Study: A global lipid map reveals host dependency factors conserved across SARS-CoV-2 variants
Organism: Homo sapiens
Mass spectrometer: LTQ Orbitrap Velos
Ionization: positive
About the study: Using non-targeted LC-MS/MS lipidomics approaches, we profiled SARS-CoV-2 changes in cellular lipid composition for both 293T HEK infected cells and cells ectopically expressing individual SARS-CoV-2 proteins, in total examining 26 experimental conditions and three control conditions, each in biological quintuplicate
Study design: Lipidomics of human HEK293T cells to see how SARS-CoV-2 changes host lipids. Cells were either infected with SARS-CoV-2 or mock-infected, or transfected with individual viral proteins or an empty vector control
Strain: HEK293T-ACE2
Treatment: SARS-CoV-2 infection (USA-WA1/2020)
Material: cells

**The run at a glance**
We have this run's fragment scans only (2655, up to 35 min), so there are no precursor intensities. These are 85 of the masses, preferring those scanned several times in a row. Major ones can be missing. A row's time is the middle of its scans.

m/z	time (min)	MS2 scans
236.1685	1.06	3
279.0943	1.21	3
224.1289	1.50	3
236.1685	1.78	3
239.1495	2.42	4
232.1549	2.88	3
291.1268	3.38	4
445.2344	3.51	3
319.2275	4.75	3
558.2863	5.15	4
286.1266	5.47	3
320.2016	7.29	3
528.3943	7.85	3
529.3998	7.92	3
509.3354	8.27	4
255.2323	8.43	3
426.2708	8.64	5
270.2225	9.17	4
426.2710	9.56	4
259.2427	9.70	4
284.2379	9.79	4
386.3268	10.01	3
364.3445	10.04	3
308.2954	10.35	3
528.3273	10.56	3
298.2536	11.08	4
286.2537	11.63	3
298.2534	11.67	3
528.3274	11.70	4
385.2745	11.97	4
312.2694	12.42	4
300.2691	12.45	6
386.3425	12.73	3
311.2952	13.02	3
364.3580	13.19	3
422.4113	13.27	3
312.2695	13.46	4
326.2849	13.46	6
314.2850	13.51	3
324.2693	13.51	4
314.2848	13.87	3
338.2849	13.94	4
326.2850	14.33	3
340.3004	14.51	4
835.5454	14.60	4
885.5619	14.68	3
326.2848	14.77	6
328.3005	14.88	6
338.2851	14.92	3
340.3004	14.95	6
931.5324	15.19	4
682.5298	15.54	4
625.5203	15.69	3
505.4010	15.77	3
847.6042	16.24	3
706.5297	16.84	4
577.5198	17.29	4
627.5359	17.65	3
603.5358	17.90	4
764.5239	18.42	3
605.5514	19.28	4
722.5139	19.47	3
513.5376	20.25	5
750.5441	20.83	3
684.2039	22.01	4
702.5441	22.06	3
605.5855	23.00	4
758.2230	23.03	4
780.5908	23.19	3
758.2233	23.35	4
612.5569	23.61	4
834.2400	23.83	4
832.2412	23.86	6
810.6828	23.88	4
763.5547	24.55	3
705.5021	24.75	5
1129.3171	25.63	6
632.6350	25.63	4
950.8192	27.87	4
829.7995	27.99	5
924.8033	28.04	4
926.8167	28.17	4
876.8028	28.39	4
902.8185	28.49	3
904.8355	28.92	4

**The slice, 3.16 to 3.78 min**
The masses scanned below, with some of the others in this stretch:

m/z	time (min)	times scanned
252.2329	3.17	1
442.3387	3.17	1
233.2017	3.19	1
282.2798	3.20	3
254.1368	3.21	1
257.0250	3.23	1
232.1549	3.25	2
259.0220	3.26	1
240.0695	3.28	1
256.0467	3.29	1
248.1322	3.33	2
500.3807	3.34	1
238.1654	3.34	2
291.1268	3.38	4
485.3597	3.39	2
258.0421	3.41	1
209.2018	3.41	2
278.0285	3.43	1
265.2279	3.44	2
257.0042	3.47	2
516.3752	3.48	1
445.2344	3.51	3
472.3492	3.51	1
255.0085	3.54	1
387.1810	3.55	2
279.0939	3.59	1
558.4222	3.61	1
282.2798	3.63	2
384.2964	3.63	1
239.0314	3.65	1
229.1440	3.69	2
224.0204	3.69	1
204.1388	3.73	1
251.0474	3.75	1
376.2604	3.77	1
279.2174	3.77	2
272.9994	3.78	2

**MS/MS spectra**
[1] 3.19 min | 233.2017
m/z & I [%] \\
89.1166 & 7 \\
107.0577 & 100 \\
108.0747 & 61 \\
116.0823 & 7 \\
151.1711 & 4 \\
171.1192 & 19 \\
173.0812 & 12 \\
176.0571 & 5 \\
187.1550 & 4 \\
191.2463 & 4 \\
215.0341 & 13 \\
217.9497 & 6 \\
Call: No annotation.

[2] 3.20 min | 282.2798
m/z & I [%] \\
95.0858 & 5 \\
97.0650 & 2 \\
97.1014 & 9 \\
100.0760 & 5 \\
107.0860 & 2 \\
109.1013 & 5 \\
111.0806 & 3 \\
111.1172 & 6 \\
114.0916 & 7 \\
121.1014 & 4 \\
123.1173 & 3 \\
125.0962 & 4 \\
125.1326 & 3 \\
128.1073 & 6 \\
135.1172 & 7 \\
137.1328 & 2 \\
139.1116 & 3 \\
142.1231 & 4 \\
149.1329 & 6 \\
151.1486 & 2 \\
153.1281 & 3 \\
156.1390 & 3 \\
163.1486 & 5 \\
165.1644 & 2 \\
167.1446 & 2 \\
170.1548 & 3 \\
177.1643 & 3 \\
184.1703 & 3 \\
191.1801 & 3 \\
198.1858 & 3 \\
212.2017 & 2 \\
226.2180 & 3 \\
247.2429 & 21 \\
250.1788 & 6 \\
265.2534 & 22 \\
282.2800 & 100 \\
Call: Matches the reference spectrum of FA 18:1 amide: C18H35NO, ion [M+H]+.
Peak assignments:
- 95.0858 = C7H11+
- 97.0650 = C6H9O+
- 97.1014 = C7H13+
- 100.0760 = C5H10NO+
- 107.0860 = C8H11+
- 109.1013 = C8H13+
- 111.0806 = C7H11O+
- 111.1172 = C8H15+
- 114.0916 = C6H12NO+
- 121.1014 = C9H13+
- 123.1173 = C9H15+
- 125.0962 = C8H13O+
- 125.1326 = C9H17+
- 128.1073 = C7H14NO+
- 135.1172 = C10H15+
- 137.1328 = C10H17+
- 139.1116 = C9H15O+
- 142.1231 = C8H16NO+
- 149.1329 = C11H17+
- 151.1486 = C11H19+
- 153.1281 = C10H17O+
- 156.1390 = C9H18NO+
- 165.1644 = C12H21+
- 170.1548 = C10H20NO+
- 184.1703 = C11H22NO+ (loss of C7H14)
- 198.1858 = C12H24NO+ (loss of C6H12)
- 212.2017 = C13H26NO+ (loss of C5H10)
- 226.2180 = C14H28NO+ (loss of C4H8)
- 247.2429 = C18H31+ (loss of H2O + NH3)
- 265.2534 = C18H33O+ (loss of NH3)
- 282.2800 = precursor

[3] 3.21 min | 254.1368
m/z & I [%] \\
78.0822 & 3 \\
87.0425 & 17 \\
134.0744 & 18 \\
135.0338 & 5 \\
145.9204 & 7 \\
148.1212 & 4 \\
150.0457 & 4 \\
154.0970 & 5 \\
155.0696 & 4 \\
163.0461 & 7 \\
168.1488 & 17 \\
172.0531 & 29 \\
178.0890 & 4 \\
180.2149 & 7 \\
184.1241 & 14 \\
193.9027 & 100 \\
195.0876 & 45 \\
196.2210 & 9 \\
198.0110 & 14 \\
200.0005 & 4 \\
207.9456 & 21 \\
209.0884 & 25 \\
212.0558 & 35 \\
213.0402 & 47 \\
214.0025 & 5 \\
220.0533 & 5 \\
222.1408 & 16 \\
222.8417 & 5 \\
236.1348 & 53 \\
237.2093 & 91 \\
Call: Tentative composition C11H21NNaO4+. This ion alone may not settle the call. Much of the strong signal is not assigned to this ion.

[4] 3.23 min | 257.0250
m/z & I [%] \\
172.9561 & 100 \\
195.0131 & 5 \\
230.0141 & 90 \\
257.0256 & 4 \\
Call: C11H11Cl2N2O+; most likely C11H10Cl2N2O as [M+H]+. No structure assigned. Class: Benzene and substituted derivatives.
Peak assignments:
- 172.9561 = C7H3Cl2O+ (loss of C4H8N2)
- 230.0141 = C10H10Cl2NO+ (loss of HCN)
- 257.0256 = precursor

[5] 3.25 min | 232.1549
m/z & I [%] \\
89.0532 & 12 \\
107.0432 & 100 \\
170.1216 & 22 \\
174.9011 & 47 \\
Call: Tentative composition C11H22NO4+. Much of the strong signal is not assigned to this ion.

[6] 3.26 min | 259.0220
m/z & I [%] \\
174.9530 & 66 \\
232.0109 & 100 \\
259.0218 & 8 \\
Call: Tentative composition C11H11Cl2N2O+. The selected precursor is its M+2 isotope peak.

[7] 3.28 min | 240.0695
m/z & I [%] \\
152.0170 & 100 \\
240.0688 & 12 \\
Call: C11H14NO3S+; most likely C11H13NO3S as [M+H]+. No structure assigned.
Peak assignments:
- 152.0170 = C7H6NOS+ (loss of C4H8O2)
- 240.0688 = precursor

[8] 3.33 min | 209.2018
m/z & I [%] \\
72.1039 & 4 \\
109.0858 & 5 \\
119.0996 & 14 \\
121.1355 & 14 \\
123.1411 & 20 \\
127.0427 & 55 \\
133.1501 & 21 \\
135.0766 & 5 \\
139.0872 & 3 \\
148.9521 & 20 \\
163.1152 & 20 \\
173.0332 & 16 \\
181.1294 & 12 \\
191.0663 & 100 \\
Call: Tentative composition C13H25N2+. A better scan would help confirm this. Much of the strong signal is not assigned to this ion.

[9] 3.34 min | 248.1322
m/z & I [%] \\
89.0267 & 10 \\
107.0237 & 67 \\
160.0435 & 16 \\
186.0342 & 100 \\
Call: Tentative composition C11H22NO3S+. A better scan would help confirm this. Much of the strong signal is not assigned to this ion.

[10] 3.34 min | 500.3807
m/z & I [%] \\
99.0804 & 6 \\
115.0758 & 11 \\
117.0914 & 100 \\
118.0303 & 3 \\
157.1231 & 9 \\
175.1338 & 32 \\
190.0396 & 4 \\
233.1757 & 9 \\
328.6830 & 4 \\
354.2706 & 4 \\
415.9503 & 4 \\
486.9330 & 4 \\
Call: Likely PPG (8), CC(O)COC(C)COC(C)COC(C)COC(C)COC(C)COC(C)COC(C)CO (C24H50O9, [M+NH4]+).
Ranked candidates for C24H50O9 [M+NH4]+:
- 75% PPG (8), CC(O)COC(C)COC(C)COC(C)COC(C)COC(C)COC(C)COC(C)CO
- 5% OCCCOCCCOCCCOCCCOCCCOCCCOCCCOCCCO
- 4% CC(O)COC(C)COC(C)COC(C)COCC(C)OCC(C)OCC(C)OCC(C)O
- 16% not listed
Peak assignments:
- 99.0804 = C6H11O+
- 115.0758 = C6H11O2+
- 117.0914 = C6H13O2+
- 157.1231 = C9H17O2+
- 175.1338 = C9H19O3+
- 233.1757 = C12H25O4+

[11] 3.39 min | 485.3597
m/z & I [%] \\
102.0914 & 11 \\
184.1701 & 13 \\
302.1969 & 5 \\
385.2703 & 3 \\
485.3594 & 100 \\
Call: C26H49N2O6+; most likely C26H48N2O6 as [M+H]+. No structure assigned. Class: Piperidines.
Ranked candidates for C26H48N2O6 [M+H]+:
- 49% CC1(C)CC(OC(=O)CCC(=O)OC2CC(C)(C)N(CCO)C(C)(C)C2)CC(C)(C)N1CCO
- 5% CCON1C(C)(C)CC(OC(=O)CCC(=O)OC2CC(C)(C)N(OCC)C(C)(C)C2)CC1(C)C
- 46% not listed
Peak assignments:
- 102.0914 = C5H12NO+
- 184.1701 = C11H22NO+
- 302.1969 = C15H28NO5+
- 385.2703 = C20H37N2O5+
- 485.3594 = precursor

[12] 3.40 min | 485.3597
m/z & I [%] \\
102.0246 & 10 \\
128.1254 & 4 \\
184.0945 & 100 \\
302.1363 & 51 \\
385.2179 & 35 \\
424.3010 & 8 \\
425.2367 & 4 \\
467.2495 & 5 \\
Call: Ion formula C26H49N2O6+; adduct and structure open. A better scan would help confirm this. Much of the strong signal is not assigned to this ion.

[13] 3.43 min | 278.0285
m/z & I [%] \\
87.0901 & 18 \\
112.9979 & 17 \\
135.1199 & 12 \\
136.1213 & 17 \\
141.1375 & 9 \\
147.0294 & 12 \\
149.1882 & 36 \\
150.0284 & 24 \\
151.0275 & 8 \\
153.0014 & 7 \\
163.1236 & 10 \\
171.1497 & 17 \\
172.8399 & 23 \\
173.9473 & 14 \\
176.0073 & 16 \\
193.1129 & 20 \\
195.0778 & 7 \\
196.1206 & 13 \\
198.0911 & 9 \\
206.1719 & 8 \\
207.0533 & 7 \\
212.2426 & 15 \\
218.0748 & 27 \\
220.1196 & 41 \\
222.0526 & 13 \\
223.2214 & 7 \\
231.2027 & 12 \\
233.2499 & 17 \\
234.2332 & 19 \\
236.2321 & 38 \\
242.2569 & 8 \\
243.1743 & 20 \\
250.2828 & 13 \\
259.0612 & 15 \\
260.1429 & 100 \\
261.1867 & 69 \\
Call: Ion formula C11H13NNaO2S2+; adduct and structure open. This ion alone may not settle the call. Much of the strong signal is not assigned to this ion.

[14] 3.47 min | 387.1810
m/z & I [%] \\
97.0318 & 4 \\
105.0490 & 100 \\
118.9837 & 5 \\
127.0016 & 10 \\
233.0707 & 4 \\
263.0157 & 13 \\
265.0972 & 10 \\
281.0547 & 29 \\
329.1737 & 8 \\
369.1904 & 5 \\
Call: Tentative composition C22H27O6+. This ion alone may not settle the call. Much of the strong signal is not assigned to this ion.

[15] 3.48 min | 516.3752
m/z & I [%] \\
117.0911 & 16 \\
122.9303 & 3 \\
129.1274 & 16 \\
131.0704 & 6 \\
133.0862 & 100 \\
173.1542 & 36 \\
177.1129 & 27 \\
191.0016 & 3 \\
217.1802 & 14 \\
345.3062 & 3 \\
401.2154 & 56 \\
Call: Tentatively CCCCCCOCCOCCOCCOCCOCCOCCOCCOCCOCCO (C24H50O10, [M+NH4]+). Class: Organooxygen compounds.
Ranked candidates for C24H50O10 [M+NH4]+:
- 60% CCCCCCOCCOCCOCCOCCOCCOCCOCCOCCOCCO
- 3% CCC(C)CCOCCOCCOCCOCCOCCOCCOCCOCCOCCO (in silico)
- 37% not listed
Peak assignments:
- 117.0911 = C6H13O2+
- 129.1274 = C8H17O+
- 131.0704 = C6H11O3+
- 133.0862 = C6H13O3+
- 173.1542 = C10H21O2+
- 177.1129 = C8H17O4+
- 217.1802 = C12H25O3+

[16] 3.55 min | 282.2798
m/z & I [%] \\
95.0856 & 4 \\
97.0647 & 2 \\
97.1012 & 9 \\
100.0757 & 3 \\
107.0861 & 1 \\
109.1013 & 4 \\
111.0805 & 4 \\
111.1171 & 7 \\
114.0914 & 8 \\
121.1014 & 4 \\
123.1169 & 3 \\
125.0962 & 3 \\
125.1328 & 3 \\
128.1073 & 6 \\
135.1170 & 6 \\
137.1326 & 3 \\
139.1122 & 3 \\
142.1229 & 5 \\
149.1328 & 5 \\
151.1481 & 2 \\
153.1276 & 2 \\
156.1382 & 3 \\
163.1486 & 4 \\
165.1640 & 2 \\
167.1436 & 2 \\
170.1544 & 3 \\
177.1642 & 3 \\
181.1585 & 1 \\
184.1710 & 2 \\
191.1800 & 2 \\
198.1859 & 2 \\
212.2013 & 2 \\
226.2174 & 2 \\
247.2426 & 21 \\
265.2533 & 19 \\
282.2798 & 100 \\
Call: Lipid FA 18:1 amide (C18H35NO, [M+H]+), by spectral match.
Peak assignments:
- 95.0856 = C7H11+
- 97.0647 = C6H9O+
- 97.1012 = C7H13+
- 100.0757 = C5H10NO+
- 107.0861 = C8H11+
- 109.1013 = C8H13+
- 111.0805 = C7H11O+
- 111.1171 = C8H15+
- 114.0914 = C6H12NO+
- 121.1014 = C9H13+
- 123.1169 = C9H15+
- 125.0962 = C8H13O+
- 125.1328 = C9H17+
- 128.1073 = C7H14NO+
- 135.1170 = C10H15+
- 137.1326 = C10H17+
- 139.1122 = C9H15O+
- 142.1229 = C8H16NO+
- 149.1328 = C11H17+
- 151.1481 = C11H19+
- 153.1276 = C10H17O+
- 156.1382 = C9H18NO+
- 165.1640 = C12H21+
- 167.1436 = C11H19O+
- 170.1544 = C10H20NO+
- 181.1585 = C12H21O+
- 184.1710 = C11H22NO+ (loss of C7H14)
- 198.1859 = C12H24NO+ (loss of C6H12)
- 212.2013 = C13H26NO+ (loss of C5H10)
- 226.2174 = C14H28NO+ (loss of C4H8)
- 247.2426 = C18H31+ (loss of H2O + NH3)
- 265.2533 = C18H33O+ (loss of NH3)
- 282.2798 = precursor

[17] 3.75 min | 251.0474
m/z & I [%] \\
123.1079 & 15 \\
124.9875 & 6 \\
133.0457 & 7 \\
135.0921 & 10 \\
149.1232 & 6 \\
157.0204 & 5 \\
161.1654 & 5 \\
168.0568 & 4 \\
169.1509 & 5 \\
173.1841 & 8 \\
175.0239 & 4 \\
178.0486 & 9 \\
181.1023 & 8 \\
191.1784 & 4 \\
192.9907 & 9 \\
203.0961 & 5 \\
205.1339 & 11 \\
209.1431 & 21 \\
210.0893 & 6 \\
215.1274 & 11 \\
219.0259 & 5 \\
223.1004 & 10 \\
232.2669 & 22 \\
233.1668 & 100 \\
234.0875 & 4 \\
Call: Unknown.

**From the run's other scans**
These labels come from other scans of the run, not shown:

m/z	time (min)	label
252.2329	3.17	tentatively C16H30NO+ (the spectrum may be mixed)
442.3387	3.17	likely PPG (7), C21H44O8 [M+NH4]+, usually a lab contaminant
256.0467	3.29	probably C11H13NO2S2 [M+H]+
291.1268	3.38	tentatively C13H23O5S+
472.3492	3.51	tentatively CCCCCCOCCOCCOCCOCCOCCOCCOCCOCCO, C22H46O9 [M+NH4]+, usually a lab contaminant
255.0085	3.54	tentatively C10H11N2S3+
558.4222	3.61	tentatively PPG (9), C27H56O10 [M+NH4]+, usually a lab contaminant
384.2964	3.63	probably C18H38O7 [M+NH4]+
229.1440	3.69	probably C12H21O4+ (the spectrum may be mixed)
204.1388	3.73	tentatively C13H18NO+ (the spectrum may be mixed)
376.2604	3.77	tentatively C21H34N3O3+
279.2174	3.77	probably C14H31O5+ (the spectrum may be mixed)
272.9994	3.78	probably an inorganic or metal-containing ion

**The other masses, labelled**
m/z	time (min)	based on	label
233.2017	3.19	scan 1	unknown
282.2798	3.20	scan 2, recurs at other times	putatively FA 18:1 amide, C18H35NO [M+H]+, usually a lab contaminant (perhaps background, or a peak's tail)
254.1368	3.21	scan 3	tentatively C11H21NNaO4+ (the spectrum may be mixed)
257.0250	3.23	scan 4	probably C11H10Cl2N2O [M+H]+
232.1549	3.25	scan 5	tentatively C11H22NO4+ (the spectrum may be mixed)
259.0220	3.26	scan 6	perhaps an isotope peak of C11H11Cl2N2O+
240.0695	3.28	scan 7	probably C11H13NO3S [M+H]+
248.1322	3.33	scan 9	tentatively C11H22NO3S+ (the spectrum may be mixed)
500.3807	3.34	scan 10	likely PPG (8), C24H50O9 [M+NH4]+, usually a lab contaminant
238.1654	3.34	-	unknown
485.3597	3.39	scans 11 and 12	probably C26H48N2O6 [M+H]+
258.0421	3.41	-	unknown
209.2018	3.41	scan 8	tentatively C13H25N2+ (the spectrum may be mixed)
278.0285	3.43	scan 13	probably C11H13NNaO2S2+ (the spectrum may be mixed)
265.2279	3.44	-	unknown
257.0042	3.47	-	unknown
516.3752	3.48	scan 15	tentatively CCCCCCOCCOCCOCCOCCOCCOCCOCCOCCOCCO, C24H50O10 [M+NH4]+, usually a lab contaminant
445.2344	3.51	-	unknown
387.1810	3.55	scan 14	tentatively C22H27O6+ (the spectrum may be mixed)
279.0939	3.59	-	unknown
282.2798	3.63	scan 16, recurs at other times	putatively FA 18:1 amide, C18H35NO [M+H]+, usually a lab contaminant (perhaps background, or a peak's tail)
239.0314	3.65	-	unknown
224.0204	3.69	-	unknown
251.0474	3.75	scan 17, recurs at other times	unknown (perhaps background, or a peak's tail)